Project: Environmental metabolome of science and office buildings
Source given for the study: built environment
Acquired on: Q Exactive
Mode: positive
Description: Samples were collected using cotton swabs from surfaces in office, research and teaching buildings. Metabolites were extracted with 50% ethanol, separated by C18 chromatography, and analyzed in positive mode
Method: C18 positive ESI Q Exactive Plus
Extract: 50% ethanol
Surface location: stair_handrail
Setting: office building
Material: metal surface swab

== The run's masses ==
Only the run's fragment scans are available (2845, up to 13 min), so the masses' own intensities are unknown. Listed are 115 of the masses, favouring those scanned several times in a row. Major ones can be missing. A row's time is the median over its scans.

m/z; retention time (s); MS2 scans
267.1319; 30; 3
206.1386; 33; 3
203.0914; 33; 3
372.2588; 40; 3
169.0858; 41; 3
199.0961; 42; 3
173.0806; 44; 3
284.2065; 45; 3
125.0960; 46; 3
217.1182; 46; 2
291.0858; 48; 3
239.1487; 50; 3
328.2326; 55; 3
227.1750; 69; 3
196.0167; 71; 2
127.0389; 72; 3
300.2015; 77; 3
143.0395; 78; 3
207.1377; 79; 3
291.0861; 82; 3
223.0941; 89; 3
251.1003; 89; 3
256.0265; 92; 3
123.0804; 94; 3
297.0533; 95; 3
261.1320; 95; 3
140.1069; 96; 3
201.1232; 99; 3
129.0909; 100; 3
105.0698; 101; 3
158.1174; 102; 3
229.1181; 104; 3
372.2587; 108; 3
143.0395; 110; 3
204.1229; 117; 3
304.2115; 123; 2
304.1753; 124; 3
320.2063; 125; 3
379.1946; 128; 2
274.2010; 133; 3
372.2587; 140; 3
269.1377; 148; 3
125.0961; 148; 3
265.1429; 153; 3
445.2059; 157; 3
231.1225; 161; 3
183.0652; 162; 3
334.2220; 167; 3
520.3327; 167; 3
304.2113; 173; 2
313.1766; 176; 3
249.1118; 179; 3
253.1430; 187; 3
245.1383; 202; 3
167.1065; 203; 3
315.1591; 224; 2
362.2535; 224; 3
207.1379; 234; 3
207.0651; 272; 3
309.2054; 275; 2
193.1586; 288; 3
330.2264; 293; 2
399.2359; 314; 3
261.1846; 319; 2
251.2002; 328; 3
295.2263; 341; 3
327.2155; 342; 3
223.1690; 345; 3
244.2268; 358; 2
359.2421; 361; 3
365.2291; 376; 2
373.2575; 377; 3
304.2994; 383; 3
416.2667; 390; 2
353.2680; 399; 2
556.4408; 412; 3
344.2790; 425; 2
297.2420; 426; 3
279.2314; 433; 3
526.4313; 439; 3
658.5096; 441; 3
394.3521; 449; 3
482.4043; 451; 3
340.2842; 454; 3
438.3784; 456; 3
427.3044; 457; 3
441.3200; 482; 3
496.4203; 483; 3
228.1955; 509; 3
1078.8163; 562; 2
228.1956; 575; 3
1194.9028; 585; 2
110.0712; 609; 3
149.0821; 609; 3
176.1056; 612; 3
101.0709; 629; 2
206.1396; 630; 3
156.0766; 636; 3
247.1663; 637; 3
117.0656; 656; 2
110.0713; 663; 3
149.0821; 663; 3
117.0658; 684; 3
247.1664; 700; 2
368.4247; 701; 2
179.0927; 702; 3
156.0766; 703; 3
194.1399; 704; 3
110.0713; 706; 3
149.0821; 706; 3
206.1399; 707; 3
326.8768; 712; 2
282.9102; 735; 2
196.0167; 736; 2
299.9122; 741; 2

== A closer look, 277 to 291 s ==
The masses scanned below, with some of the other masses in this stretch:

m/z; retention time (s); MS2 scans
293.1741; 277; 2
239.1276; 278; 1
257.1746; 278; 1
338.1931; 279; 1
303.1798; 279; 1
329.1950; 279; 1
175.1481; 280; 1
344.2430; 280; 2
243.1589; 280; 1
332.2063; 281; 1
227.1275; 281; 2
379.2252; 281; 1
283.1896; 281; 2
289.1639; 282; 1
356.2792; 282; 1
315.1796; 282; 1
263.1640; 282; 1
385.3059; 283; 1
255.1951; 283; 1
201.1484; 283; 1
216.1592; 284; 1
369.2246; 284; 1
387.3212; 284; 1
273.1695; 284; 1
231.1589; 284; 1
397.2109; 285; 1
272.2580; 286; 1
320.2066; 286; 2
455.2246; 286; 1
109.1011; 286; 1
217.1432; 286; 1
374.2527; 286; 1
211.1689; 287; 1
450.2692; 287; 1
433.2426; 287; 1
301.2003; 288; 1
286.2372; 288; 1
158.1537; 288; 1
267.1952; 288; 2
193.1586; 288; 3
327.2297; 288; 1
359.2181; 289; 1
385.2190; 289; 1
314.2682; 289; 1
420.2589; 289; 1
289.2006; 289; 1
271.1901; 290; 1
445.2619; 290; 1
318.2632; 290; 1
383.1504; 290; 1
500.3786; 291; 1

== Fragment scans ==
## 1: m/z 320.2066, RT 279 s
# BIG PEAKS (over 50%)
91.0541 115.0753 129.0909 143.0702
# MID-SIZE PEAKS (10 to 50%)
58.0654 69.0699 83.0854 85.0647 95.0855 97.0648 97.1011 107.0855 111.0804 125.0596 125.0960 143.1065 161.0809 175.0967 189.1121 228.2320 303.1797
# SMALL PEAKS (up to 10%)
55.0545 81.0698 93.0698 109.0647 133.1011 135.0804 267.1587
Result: Ion formula C15H30NO6+; adduct and structure open. (p = 0.98).
Fragment ions:
- 303.1797 C15H27O6+ loss of NH3
- 267.1587 C15H23O4+ loss of 2 H2O + NH3
- 189.1121 C9H17O4+ loss of C6H13NO2
- 175.0967 C8H15O4+ loss of C7H15NO2
- 161.0809 C7H13O4+ loss of C8H17NO2
- 143.1065 C8H15O2+ loss of C7H15NO4
- 143.0702 C7H11O3+ loss of C8H19NO3
- 135.0804 C9H11O+
- 133.1011 C10H13+
- 129.0909 C7H13O2+ loss of C8H17NO4
- 125.0960 C8H13O+ loss of C7H17NO5
- 125.0596 C7H9O2+
- 115.0753 C6H11O2+
- 111.0804 C7H11O+
- 109.0647 C7H9O+
- 107.0855 C8H11+
- 97.1011 C7H13+
- 97.0648 C6H9O+
- 95.0855 C7H11+
- 93.0698 C7H9+
- 91.0541 C7H7+
- 85.0647 C5H9O+
- 83.0854 C6H11+
- 81.0698 C6H9+
- 69.0699 C5H9+
- 55.0545 C4H7+

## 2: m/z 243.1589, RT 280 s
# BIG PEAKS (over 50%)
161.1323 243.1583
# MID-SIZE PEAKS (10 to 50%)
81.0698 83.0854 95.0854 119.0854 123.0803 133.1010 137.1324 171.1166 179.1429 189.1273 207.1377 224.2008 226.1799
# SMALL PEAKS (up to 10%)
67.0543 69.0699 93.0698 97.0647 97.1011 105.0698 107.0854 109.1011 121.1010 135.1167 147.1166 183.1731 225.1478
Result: A weak lead: FA 13:2;O2, C13H22O4, [M+H]+. (p = 0.50).
Fragment ions:
- 243.1583 precursor
- 225.1478 C13H21O3+ loss of H2O
- 207.1377 C13H19O2+ loss of 2 H2O
- 189.1273 C13H17O+ loss of 3 H2O
- 179.1429 C12H19O+ loss of CH2O2 + H2O
- 171.1166 C13H15+
- 161.1323 C12H17+
- 147.1166 C11H15+
- 137.1324 C10H17+ loss of C3H6O4
- 135.1167 C10H15+ loss of C3H8O4
- 133.1010 C10H13+
- 123.0803 C8H11O+ loss of C5H12O3
- 121.1010 C9H13+ loss of C4H10O4
- 119.0854 C9H11+
- 109.1011 C8H13+ loss of C5H10O4
- 107.0854 C8H11+ loss of C5H12O4
- 105.0698 C8H9+
- 97.1011 C7H13+ loss of C6H10O4
- 97.0647 C6H9O+ loss of C7H14O3
- 95.0854 C7H11+ loss of C6H12O4
- 93.0698 C7H9+ loss of C6H14O4
- 83.0854 C6H11+ loss of C7H12O4
- 81.0698 C6H9+ loss of C7H14O4
- 69.0699 C5H9+ loss of C8H14O4
- 67.0543 C5H7+ loss of C8H16O4

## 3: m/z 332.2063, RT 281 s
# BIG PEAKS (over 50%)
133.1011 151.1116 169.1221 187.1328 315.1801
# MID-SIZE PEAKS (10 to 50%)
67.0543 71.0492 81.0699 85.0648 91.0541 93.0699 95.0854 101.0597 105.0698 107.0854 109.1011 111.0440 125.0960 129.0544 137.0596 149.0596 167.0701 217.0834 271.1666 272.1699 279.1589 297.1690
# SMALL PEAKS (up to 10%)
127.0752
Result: C16H30NO6+; most likely C16H26O6 as [M+NH4]+. No structure assigned. (p = 0.99).
Fragment ions:
- 315.1801 C16H27O6+ loss of NH3
- 297.1690 C16H25O5+ loss of H2O + NH3
- 279.1589 C16H23O4+ loss of 2 H2O + NH3
- 187.1328 C10H19O3+ loss of C6H11NO3
- 169.1221 C10H17O2+ loss of C6H13NO4
- 167.0701 C9H11O3+
- 151.1116 C10H15O+ loss of C6H15NO5
- 149.0596 C9H9O2+
- 137.0596 C8H9O2+
- 133.1011 C10H13+
- 129.0544 C6H9O3+
- 127.0752 C7H11O2+
- 125.0960 C8H13O+
- 111.0440 C6H7O2+
- 109.1011 C8H13+
- 107.0854 C8H11+
- 105.0698 C8H9+
- 101.0597 C5H9O2+
- 95.0854 C7H11+
- 93.0699 C7H9+
- 91.0541 C7H7+
- 85.0648 C5H9O+
- 81.0699 C6H9+
- 71.0492 C4H7O+
- 67.0543 C5H7+

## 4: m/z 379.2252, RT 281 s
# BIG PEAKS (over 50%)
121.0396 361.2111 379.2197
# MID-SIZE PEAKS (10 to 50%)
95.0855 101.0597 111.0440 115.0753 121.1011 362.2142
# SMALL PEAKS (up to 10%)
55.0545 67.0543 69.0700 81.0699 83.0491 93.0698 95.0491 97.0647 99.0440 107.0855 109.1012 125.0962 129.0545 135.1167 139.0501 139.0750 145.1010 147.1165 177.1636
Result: Low-mass fragments fit 147.1165 C11H15+, 145.1010 C11H13+, 139.0501 C6H7N2O2+, 135.1167 C10H15+, 129.0545 C6H9O3+, 125.0962 C8H13O+, 121.1011 C9H13+, 115.0753 C6H11O2+, 111.0440 C6H7O2+, 109.1012 C8H13+, 107.0855 C8H11+, 101.0597 C5H9O2+, 97.0647 C6H9O+, 95.0855 C7H11+, 93.0698 C7H9+, 83.0491 C5H7O+, 81.0699 C6H9+, 69.0700 C5H9+, 55.0545 C4H7+.

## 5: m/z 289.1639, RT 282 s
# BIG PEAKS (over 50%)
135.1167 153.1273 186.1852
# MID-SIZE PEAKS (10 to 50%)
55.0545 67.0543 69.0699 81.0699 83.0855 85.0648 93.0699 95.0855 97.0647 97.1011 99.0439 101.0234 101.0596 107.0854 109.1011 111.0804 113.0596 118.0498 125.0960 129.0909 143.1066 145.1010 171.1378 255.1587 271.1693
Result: C14H25O6+; most likely C14H24O6 as [M+H]+. No structure assigned. (p = 0.83).
Fragment ions:
- 171.1378 C10H19O2+ loss of C4H6O4
- 153.1273 C10H17O+ loss of C4H8O5
- 145.1010 C11H13+
- 143.1066 C8H15O2+ loss of C6H10O4
- 135.1167 C10H15+ loss of C4H10O6
- 129.0909 C7H13O2+ loss of C7H12O4
- 125.0960 C8H13O+ loss of C6H12O5
- 113.0596 C6H9O2+ loss of C8H16O4
- 111.0804 C7H11O+ loss of C7H14O5
- 109.1011 C8H13+ loss of C6H12O6
- 107.0854 C8H11+ loss of C6H14O6
- 101.0596 C5H9O2+ loss of C9H16O4
- 101.0234 C4H5O3+ loss of C10H20O3
- 99.0439 C5H7O2+ loss of C9H18O4
- 97.1011 C7H13+ loss of C7H12O6
- 97.0647 C6H9O+ loss of C8H16O5
- 95.0855 C7H11+ loss of C7H14O6
- 93.0699 C7H9+ loss of C7H16O6
- 85.0648 C5H9O+
- 83.0855 C6H11+
- 81.0699 C6H9+
- 69.0699 C5H9+
- 67.0543 C5H7+
- 55.0545 C4H7+

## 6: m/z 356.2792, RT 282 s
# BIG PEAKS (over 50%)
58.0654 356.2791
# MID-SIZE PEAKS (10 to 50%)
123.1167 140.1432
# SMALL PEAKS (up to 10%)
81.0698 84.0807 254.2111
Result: Ion formula C20H38NO4+; adduct and structure open. (p = 1.00).
Fragment ions:
- 356.2791 precursor
- 254.2111 C15H28NO2+ loss of C5H10O2
- 140.1432 C9H18N+
- 123.1167 C9H15+
- 84.0807 C5H10N+
- 81.0698 C6H9+
- 58.0654 C3H8N+

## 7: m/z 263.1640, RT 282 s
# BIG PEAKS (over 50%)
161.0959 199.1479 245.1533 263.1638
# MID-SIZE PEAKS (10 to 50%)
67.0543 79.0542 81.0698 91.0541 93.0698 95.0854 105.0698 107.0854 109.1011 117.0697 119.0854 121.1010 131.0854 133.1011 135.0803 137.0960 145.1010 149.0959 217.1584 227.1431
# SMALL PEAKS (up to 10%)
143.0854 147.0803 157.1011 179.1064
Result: Ion formula C16H23O3+; adduct and structure open. (p = 1.00).
Fragment ions:
- 263.1638 precursor
- 245.1533 C16H21O2+ loss of H2O
- 227.1431 C16H19O+ loss of 2 H2O
- 217.1584 C15H21O+ loss of CH2O2
- 199.1479 C15H19+ loss of CH2O2 + H2O
- 179.1064 C11H15O2+ loss of C5H8O
- 161.0959 C11H13O+ loss of C5H10O2
- 157.1011 C12H13+ loss of C4H10O3
- 149.0959 C10H13O+ loss of C6H10O2
- 147.0803 C10H11O+ loss of C6H12O2
- 145.1010 C11H13+ loss of C5H10O3
- 143.0854 C11H11+ loss of C5H12O3
- 137.0960 C9H13O+ loss of C7H10O2
- 135.0803 C9H11O+ loss of C7H12O2
- 133.1011 C10H13+ loss of C6H10O3
- 131.0854 C10H11+ loss of C6H12O3
- 121.1010 C9H13+ loss of C7H10O3
- 119.0854 C9H11+ loss of C7H12O3
- 117.0697 C9H9+ loss of C7H14O3
- 109.1011 C8H13+ loss of C8H10O3
- 107.0854 C8H11+ loss of C8H12O3
- 105.0698 C8H9+ loss of C8H14O3
- 95.0854 C7H11+ loss of C9H12O3
- 93.0698 C7H9+ loss of C9H14O3
- 91.0541 C7H7+ loss of C9H16O3
- 81.0698 C6H9+ loss of C10H14O3
- 79.0542 C6H7+ loss of C10H16O3
- 67.0543 C5H7+ loss of C11H16O3

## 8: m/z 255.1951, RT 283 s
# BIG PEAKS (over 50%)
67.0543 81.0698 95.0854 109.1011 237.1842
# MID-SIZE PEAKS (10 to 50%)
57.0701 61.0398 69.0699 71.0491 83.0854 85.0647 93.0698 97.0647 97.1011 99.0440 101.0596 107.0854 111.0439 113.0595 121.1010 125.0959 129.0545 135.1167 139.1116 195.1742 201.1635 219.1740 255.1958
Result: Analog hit: FA 18:2;O | [M+H]+ | delta -42.0470 | -C3H6. Formula C15H26O3, [M+H]+. The formula is firmer than the structure.
Fragment ions:
- 255.1958 precursor
- 237.1842 C15H25O2+ loss of H2O
- 219.1740 C15H23O+ loss of 2 H2O
- 201.1635 C15H21+ loss of 3 H2O
- 139.1116 C9H15O+ loss of C6H12O2
- 135.1167 C10H15+ loss of C5H12O3
- 125.0959 C8H13O+ loss of C7H14O2
- 121.1010 C9H13+ loss of C6H14O3
- 109.1011 C8H13+ loss of C7H14O3
- 107.0854 C8H11+ loss of C7H16O3
- 97.1011 C7H13+ loss of C8H14O3
- 97.0647 C6H9O+ loss of C9H18O2
- 95.0854 C7H11+ loss of C8H16O3
- 93.0698 C7H9+ loss of C8H18O3
- 85.0647 C5H9O+ loss of C10H18O2
- 83.0854 C6H11+ loss of C9H16O3
- 81.0698 C6H9+ loss of C9H18O3
- 71.0491 C4H7O+ loss of C11H20O2
- 69.0699 C5H9+ loss of C10H18O3
- 67.0543 C5H7+ loss of C10H20O3
- 57.0701 C4H9+ loss of C11H18O3

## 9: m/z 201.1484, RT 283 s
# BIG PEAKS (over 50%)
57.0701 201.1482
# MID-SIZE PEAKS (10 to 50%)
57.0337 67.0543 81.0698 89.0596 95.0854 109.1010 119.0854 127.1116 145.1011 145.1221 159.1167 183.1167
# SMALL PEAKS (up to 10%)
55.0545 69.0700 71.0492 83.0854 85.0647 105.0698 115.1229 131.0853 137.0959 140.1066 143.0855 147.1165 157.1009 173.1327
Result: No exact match. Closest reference: MG 12:0 ([M+H-H2O]+ 257.2111), shifted by -56.0626 (-C4H8). Ion formula C11H21O3+. Treat the relationship as a lead only.
Fragment ions:
- 201.1482 precursor
- 147.1165 C11H15+ loss of 3 H2O
- 145.1221 C8H17O2+ loss of C3H4O
- 127.1116 C8H15O+ loss of C3H6O2
- 119.0854 C9H11+
- 109.1010 C8H13+ loss of C3H8O3
- 105.0698 C8H9+
- 95.0854 C7H11+ loss of C4H10O3
- 85.0647 C5H9O+ loss of C6H12O2
- 83.0854 C6H11+ loss of C5H10O3
- 81.0698 C6H9+ loss of C5H12O3
- 71.0492 C4H7O+ loss of C7H14O2
- 69.0700 C5H9+ loss of C6H12O3
- 67.0543 C5H7+ loss of C6H14O3
- 57.0701 C4H9+ loss of C7H12O3
- 57.0337 C3H5O+ loss of C8H16O2
- 55.0545 C4H7+ loss of C7H14O3

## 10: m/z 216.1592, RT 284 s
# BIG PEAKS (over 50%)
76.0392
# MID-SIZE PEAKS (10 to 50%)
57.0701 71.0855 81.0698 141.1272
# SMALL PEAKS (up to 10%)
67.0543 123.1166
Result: C11H22NO3+; most likely C11H21NO3 as [M+H]+. No structure assigned. (p = 0.98).
Ranked candidates for C11H21NO3 [M+H]+:
- N-Nonanoylglycine, CCCCCCCCC(=O)NCC(=O)O, p=25%
- other, p=75%
Fragment ions:
- 141.1272 C9H17O+ loss of C2H5NO2
- 123.1166 C9H15+ loss of C2H7NO3
- 81.0698 C6H9+ loss of C5H13NO3
- 76.0392 C2H6NO2+ loss of C9H16O
- 71.0855 C5H11+ loss of C6H11NO3
- 67.0543 C5H7+ loss of C6H15NO3
- 57.0701 C4H9+ loss of C7H13NO3

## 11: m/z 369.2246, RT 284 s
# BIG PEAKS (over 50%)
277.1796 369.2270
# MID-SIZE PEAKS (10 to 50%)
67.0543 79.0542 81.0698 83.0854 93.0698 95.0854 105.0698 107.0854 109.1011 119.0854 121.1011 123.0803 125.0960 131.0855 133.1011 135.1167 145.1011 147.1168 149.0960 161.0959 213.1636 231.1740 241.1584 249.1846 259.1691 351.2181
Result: Ion formula C20H33O6+; adduct and structure open. (p = 0.99).
Fragment ions:
- 369.2270 precursor
- 277.1796 C17H25O3+ loss of C3H8O3
- 259.1691 C17H23O2+
- 249.1846 C16H25O2+ loss of C4H8O4
- 241.1584 C17H21O+
- 231.1740 C16H23O+ loss of C4H10O5
- 161.0959 C11H13O+
- 149.0960 C10H13O+
- 147.1168 C11H15+
- 145.1011 C11H13+
- 135.1167 C10H15+
- 133.1011 C10H13+
- 131.0855 C10H11+
- 125.0960 C8H13O+
- 123.0803 C8H11O+
- 121.1011 C9H13+
- 119.0854 C9H11+
- 109.1011 C8H13+
- 107.0854 C8H11+
- 105.0698 C8H9+
- 95.0854 C7H11+
- 93.0698 C7H9+
- 83.0854 C6H11+
- 81.0698 C6H9+
- 79.0542 C6H7+
- 67.0543 C5H7+

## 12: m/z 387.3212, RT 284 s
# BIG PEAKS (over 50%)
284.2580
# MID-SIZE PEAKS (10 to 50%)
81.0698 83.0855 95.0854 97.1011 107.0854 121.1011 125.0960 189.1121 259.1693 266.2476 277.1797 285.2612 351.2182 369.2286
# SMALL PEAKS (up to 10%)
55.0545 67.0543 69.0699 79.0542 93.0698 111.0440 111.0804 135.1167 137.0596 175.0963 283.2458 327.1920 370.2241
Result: C21H43N2O4+; most likely C21H42N2O4 as [M+H]+. No structure assigned. (p = 0.74).
Ranked candidates for C21H42N2O4 [M+H]+:
- CCCCCCCCCCCC(O)CC(=O)NCCC[N+](C)(C)CC(=O)[O-] (in silico), p=7%
- C[N+](C)(CCCNC(=O)CCCCCCCCCCCCCO)CC(=O)[O-] (in silico), p=3%
- other, p=90%
Fragment ions:
- 284.2580 C17H34NO2+ loss of C4H9NO2
- 266.2476 C17H32NO+ loss of C4H11NO3
- 189.1121 C9H17O4+ loss of C12H26N2
- 175.0963 C8H15O4+
- 137.0596 C8H9O2+
- 135.1167 C10H15+
- 125.0960 C8H13O+
- 121.1011 C9H13+
- 111.0804 C7H11O+
- 111.0440 C6H7O2+
- 107.0854 C8H11+
- 97.1011 C7H13+
- 95.0854 C7H11+
- 93.0698 C7H9+
- 83.0855 C6H11+
- 81.0698 C6H9+
- 79.0542 C6H7+
- 69.0699 C5H9+
- 67.0543 C5H7+
- 55.0545 C4H7+

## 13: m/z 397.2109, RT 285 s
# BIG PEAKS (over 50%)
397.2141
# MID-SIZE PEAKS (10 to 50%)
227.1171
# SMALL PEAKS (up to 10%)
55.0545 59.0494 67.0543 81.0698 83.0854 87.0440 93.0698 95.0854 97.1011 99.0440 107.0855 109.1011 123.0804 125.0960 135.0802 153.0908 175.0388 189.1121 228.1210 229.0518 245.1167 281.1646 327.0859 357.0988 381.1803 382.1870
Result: Low-mass fragments fit 135.0802 C9H11O+, 125.0960 C8H13O+, 123.0804 C8H11O+, 109.1011 C8H13+, 107.0855 C8H11+, 99.0440 C5H7O2+, 97.1011 C7H13+, 95.0854 C7H11+, 93.0698 C7H9+, 87.0440 C4H7O2+, 83.0854 C6H11+, 81.0698 C6H9+, 67.0543 C5H7+, 59.0494 C3H7O+, 55.0545 C4H7+. Ranked ion formulas (unconfirmed): C23H29N2O4+, score 0.13.

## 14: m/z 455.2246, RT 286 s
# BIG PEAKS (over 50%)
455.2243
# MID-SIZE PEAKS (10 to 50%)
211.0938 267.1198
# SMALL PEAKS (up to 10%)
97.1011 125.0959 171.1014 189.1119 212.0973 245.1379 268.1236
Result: Tentative composition C21H36NaO9+.
Fragment ions:
- 455.2243 precursor
- 267.1198 C12H20NaO5+ loss of C9H16O4
- 245.1379 C12H21O5+
- 211.0938 C9H16NaO4+
- 189.1119 C9H17O4+
- 171.1014 C9H15O3+
- 125.0959 C8H13O+
- 97.1011 C7H13+

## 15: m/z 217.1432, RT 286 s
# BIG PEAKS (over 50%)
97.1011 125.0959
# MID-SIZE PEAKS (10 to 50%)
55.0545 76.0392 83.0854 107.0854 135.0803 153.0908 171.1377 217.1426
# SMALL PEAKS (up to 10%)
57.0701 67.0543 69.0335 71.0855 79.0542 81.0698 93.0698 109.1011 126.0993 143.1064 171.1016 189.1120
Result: Tentatively azelaic acid monoethyl ester, CCOC(=O)CCCCCCCC(=O)O (C11H20O4, [M+H]+). (p = 0.54).
Ranked candidates for C11H20O4 [M+H]+:
- azelaic acid monoethyl ester, CCOC(=O)CCCCCCCC(=O)O, p=54%
- Undecanedioic acid, O=C(O)CCCCCCCCCC(=O)O, p=3%
- other, p=43%
Fragment ions:
- 217.1426 precursor
- 189.1120 C9H17O4+ loss of C2H4
- 171.1377 C10H19O2+ loss of CH2O2
- 171.1016 C9H15O3+ loss of C2H6O
- 153.0908 C9H13O2+
- 143.1064 C8H15O2+ loss of C3H6O2
- 135.0803 C9H11O+
- 125.0959 C8H13O+ loss of C3H8O3
- 109.1011 C8H13+ loss of C3H8O4
- 107.0854 C8H11+
- 97.1011 C7H13+ loss of C4H8O4
- 93.0698 C7H9+
- 83.0854 C6H11+ loss of C5H10O4
- 81.0698 C6H9+ loss of C5H12O4
- 79.0542 C6H7+
- 71.0855 C5H11+ loss of C6H10O4
- 69.0335 C4H5O+ loss of C7H16O3
- 67.0543 C5H7+ loss of C6H14O4
- 57.0701 C4H9+ loss of C7H12O4
- 55.0545 C4H7+ loss of C7H14O4

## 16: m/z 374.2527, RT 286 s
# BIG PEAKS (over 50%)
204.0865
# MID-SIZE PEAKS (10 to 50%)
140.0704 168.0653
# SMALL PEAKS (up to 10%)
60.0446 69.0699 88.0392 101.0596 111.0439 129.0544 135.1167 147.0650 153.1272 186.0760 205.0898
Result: Best formula C19H35NO6 as [M+H]+; not identified further.
Fragment ions:
- 204.0865 C8H14NO5+ loss of C11H22O
- 186.0760 C8H12NO4+ loss of C11H24O2
- 168.0653 C8H10NO3+
- 153.1272 C10H17O+
- 147.0650 C6H11O4+
- 140.0704 C7H10NO2+
- 135.1167 C10H15+
- 129.0544 C6H9O3+
- 111.0439 C6H7O2+
- 101.0596 C5H9O2+
- 88.0392 C3H6NO2+
- 69.0699 C5H9+
- 60.0446 C2H6NO+

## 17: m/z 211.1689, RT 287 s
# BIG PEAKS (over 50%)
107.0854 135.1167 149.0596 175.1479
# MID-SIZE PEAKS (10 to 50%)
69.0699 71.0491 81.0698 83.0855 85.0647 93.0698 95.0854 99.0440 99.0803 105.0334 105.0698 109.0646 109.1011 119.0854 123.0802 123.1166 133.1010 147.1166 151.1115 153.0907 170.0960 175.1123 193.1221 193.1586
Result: C13H23O2+; most likely C13H22O2 as [M+H]+. No structure assigned. (p = 0.82).
Ranked candidates for C13H22O2 [M+H]+:
- C=C1CCC(O)C(C)(C)C1CCC(C)=O, p=7%
- CC(=O)CCC=C(C)CCC(=O)C(C)C (in silico), p=6%
- 4-(4-hydroxy-2,6,6-trimethylcyclohexen-1-yl)butan-2-one, CC(=O)CCC1=C(C)CC(O)CC1(C)C, p=4%
- other, p=83%
Fragment ions:
- 193.1586 C13H21O+ loss of H2O
- 175.1479 C13H19+ loss of 2 H2O
- 153.0907 C9H13O2+ loss of C4H10
- 151.1115 C10H15O+ loss of C3H8O
- 147.1166 C11H15+
- 135.1167 C10H15+ loss of C3H8O2
- 133.1010 C10H13+
- 123.1166 C9H15+ loss of C4H8O2
- 123.0802 C8H11O+ loss of C5H12O
- 109.1011 C8H13+ loss of C5H10O2
- 109.0646 C7H9O+ loss of C6H14O
- 107.0854 C8H11+ loss of C5H12O2
- 105.0698 C8H9+
- 99.0803 C6H11O+ loss of C7H12O
- 99.0440 C5H7O2+ loss of C8H16
- 95.0854 C7H11+ loss of C6H12O2
- 93.0698 C7H9+ loss of C6H14O2
- 85.0647 C5H9O+ loss of C8H14O
- 83.0855 C6H11+ loss of C7H12O2
- 81.0698 C6H9+ loss of C7H14O2
- 71.0491 C4H7O+ loss of C9H16O
- 69.0699 C5H9+ loss of C8H14O2

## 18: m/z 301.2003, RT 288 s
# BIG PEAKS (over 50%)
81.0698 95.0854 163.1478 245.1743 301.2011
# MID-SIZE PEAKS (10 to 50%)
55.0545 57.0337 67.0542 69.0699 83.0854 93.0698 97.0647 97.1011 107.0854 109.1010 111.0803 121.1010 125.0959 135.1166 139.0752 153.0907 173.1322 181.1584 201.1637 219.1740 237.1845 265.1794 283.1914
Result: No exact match. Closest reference: Brassylic acid, O=C(O)CCCCCCCCCCCC(=O)O ([M+H]+ 245.1747), shifted by +56.0262 (+C3H4O). Ion C16H29O5+, neutral C16H28O5. Treat the relationship as a lead only.
Fragment ions:
- 301.2011 precursor
- 265.1794 C16H25O3+ loss of 2 H2O
- 245.1743 C13H25O4+ loss of C3H4O
- 237.1845 C15H25O2+ loss of CH2O2 + H2O
- 219.1740 C15H23O+
- 181.1584 C12H21O+ loss of C4H8O4
- 173.1322 C13H17+
- 163.1478 C12H19+ loss of C4H10O5
- 153.0907 C9H13O2+ loss of C7H16O3
- 139.0752 C8H11O2+ loss of C8H18O3
- 135.1166 C10H15+ loss of C6H14O5
- 125.0959 C8H13O+ loss of C8H16O4
- 121.1010 C9H13+ loss of C7H16O5
- 111.0803 C7H11O+ loss of C9H18O4
- 109.1010 C8H13+ loss of C8H16O5
- 107.0854 C8H11+ loss of C8H18O5
- 97.1011 C7H13+
- 97.0647 C6H9O+
- 95.0854 C7H11+
- 93.0698 C7H9+
- 83.0854 C6H11+
- 81.0698 C6H9+
- 69.0699 C5H9+
- 67.0542 C5H7+
- 55.0545 C4H7+

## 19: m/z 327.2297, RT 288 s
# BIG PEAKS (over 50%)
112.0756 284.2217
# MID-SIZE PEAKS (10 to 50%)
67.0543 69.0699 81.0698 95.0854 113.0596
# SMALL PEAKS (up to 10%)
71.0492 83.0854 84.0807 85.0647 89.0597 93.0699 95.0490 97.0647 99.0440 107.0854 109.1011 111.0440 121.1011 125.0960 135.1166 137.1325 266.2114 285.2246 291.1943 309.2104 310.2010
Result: Low-mass fragments fit 135.1166 C10H15+, 125.0960 C8H13O+, 121.1011 C9H13+, 113.0596 C6H9O2+, 112.0756 C6H10NO+, 109.1011 C8H13+, 107.0854 C8H11+, 97.0647 C6H9O+, 95.0854 C7H11+, 95.0490 C6H7O+, 93.0699 C7H9+, 89.0597 C4H9O2+, 85.0647 C5H9O+, 84.0807 C5H10N+, 81.0698 C6H9+, 69.0699 C5H9+, 67.0543 C5H7+.

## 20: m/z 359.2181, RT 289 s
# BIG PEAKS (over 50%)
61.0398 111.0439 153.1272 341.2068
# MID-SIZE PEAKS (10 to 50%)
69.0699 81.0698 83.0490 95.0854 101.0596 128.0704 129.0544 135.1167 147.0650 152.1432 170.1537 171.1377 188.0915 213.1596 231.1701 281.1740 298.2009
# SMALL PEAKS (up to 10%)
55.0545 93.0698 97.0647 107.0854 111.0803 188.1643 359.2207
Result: Mass differences fit H2O to 341.2068, C6H10O4 to 213.1596. Ranked ion formulas (unconfirmed): C17H31N2O6+, score 0.77. If right, neutral C17H30N2O6, [M+H]+. Under C17H31N2O6+: fragments: 341.2068 C17H29N2O5+, 298.2009 C16H28NO4+, 281.1740 C16H25O4+, 231.1701 C11H23N2O3+, 213.1596 C11H21N2O2+, 188.1643 C10H22NO2+, 188.0915 C8H14NO4+, 171.1377 C10H19O2+, 170.1537 C10H20NO+, 153.1272 C10H17O+, 152.1432 C10H18N+, 147.0650 C6H11O4+, 135.1167 C10H15+, 129.0544 C6H9O3+, 128.0704 C6H10NO2+, 111.0803 C7H11O+, 111.0439 C6H7O2+, 107.0854 C8H11+, 101.0596 C5H9O2+, 97.0647 C6H9O+, 95.0854 C7H11+, 93.0698 C7H9+, 83.0490 C5H7O+, 81.0698 C6H9+, 69.0699 C5H9+, 55.0545 C4H7+.

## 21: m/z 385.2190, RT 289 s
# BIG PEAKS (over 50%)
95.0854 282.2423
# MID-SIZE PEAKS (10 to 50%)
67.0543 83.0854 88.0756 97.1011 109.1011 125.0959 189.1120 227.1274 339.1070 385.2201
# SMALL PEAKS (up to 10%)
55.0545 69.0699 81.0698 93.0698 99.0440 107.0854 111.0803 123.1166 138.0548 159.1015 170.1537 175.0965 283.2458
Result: Low-mass fragments fit 170.1537 C10H20NO+, 159.1015 C8H15O3+, 125.0959 C8H13O+, 123.1166 C9H15+, 111.0803 C7H11O+, 109.1011 C8H13+, 107.0854 C8H11+, 99.0440 C5H7O2+, 97.1011 C7H13+, 95.0854 C7H11+, 88.0756 C4H10NO+, 83.0854 C6H11+, 81.0698 C6H9+, 67.0543 C5H7+, 55.0545 C4H7+.

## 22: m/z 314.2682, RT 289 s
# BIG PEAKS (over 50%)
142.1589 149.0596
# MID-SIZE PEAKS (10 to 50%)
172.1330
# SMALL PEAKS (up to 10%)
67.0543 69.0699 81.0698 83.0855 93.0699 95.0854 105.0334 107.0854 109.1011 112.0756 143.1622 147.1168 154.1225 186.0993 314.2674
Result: Tentative composition C18H36NO3+. (p = 0.86).
Fragment ions:
- 314.2674 precursor
- 172.1330 C9H18NO2+ loss of C9H18O
- 154.1225 C9H16NO+ loss of C9H20O2
- 147.1168 C11H15+
- 142.1589 C9H20N+ loss of C9H16O3
- 112.0756 C6H10NO+
- 109.1011 C8H13+
- 107.0854 C8H11+
- 105.0334 C7H5O+
- 95.0854 C7H11+
- 93.0699 C7H9+
- 83.0855 C6H11+
- 81.0698 C6H9+
- 69.0699 C5H9+
- 67.0543 C5H7+

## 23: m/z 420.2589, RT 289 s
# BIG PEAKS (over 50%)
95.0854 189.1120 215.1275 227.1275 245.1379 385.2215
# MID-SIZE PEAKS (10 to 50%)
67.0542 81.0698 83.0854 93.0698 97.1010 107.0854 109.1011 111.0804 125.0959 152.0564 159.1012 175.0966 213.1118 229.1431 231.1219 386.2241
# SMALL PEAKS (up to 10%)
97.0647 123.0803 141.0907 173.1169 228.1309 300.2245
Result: Tentative composition C20H38NO8+.
Fragment ions:
- 385.2215 C20H33O7+ loss of H2O + NH3
- 245.1379 C12H21O5+ loss of C8H17NO3
- 231.1219 C11H19O5+ loss of C9H19NO3
- 229.1431 C12H21O4+ loss of C8H17NO4
- 227.1275 C12H19O4+ loss of C8H19NO4
- 215.1275 C11H19O4+
- 213.1118 C11H17O4+
- 189.1120 C9H17O4+
- 175.0966 C8H15O4+
- 173.1169 C9H17O3+
- 159.1012 C8H15O3+
- 141.0907 C8H13O2+
- 125.0959 C8H13O+
- 123.0803 C8H11O+
- 111.0804 C7H11O+
- 109.1011 C8H13+
- 107.0854 C8H11+
- 97.1010 C7H13+
- 97.0647 C6H9O+
- 95.0854 C7H11+
- 93.0698 C7H9+
- 83.0854 C6H11+
- 81.0698 C6H9+
- 67.0542 C5H7+

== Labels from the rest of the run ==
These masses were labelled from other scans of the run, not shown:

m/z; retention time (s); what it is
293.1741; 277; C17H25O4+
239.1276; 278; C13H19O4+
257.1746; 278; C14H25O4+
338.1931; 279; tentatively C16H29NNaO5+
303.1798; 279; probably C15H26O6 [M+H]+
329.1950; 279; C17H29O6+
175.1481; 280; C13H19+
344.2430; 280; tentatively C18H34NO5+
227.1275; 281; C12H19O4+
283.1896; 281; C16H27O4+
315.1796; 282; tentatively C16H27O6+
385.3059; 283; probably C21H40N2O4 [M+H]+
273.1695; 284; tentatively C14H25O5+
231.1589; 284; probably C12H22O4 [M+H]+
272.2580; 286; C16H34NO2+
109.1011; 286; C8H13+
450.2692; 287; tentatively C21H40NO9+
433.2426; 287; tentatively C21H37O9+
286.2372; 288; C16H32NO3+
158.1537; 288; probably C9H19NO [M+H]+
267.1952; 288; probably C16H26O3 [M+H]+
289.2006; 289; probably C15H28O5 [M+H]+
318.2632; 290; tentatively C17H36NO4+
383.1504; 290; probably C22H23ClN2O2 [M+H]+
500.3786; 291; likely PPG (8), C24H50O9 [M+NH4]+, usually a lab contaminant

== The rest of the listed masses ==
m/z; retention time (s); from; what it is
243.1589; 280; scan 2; tentatively FA 13:2;O2, C13H22O4 [M+H]+
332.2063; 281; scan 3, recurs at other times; probably C16H26O6 [M+NH4]+ (perhaps background, or a peak's tail)
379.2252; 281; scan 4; no label
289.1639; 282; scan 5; probably C14H24O6 [M+H]+
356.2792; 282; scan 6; C20H38NO4+
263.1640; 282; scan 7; C16H23O3+
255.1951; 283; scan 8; probably C15H26O3 [M+H]+
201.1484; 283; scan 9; C11H21O3+
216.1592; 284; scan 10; probably C11H21NO3 [M+H]+
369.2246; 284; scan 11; C20H33O6+
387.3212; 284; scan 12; probably C21H42N2O4 [M+H]+
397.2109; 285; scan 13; no label
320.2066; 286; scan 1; C15H30NO6+
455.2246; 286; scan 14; tentatively C21H36NaO9+
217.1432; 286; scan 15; tentatively azelaic acid monoethyl ester, C11H20O4 [M+H]+
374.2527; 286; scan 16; probably C19H35NO6 [M+H]+
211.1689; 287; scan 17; probably C13H22O2 [M+H]+
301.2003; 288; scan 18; probably C16H28O5 [M+H]+
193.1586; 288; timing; probably [M+H-H2O]+ of the molecule that gives 211.1689 (C13H22O2)
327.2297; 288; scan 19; no label
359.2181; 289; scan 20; no label
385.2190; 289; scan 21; no label
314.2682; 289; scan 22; tentatively C18H36NO3+
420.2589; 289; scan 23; tentatively C20H38NO8+
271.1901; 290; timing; probably [M+H-H2O]+ of the molecule that gives 289.2006 (C15H28O5)
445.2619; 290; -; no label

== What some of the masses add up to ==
- At 287 s, 2 masses probably come from one molecule, C13H22O2: 211.1689 [M+H]+ and 193.1586 [M+H-H2O]+.
- At 289 s, 2 masses probably come from one molecule, C15H28O5: 289.2006 [M+H]+ and 271.1901 [M+H-H2O]+.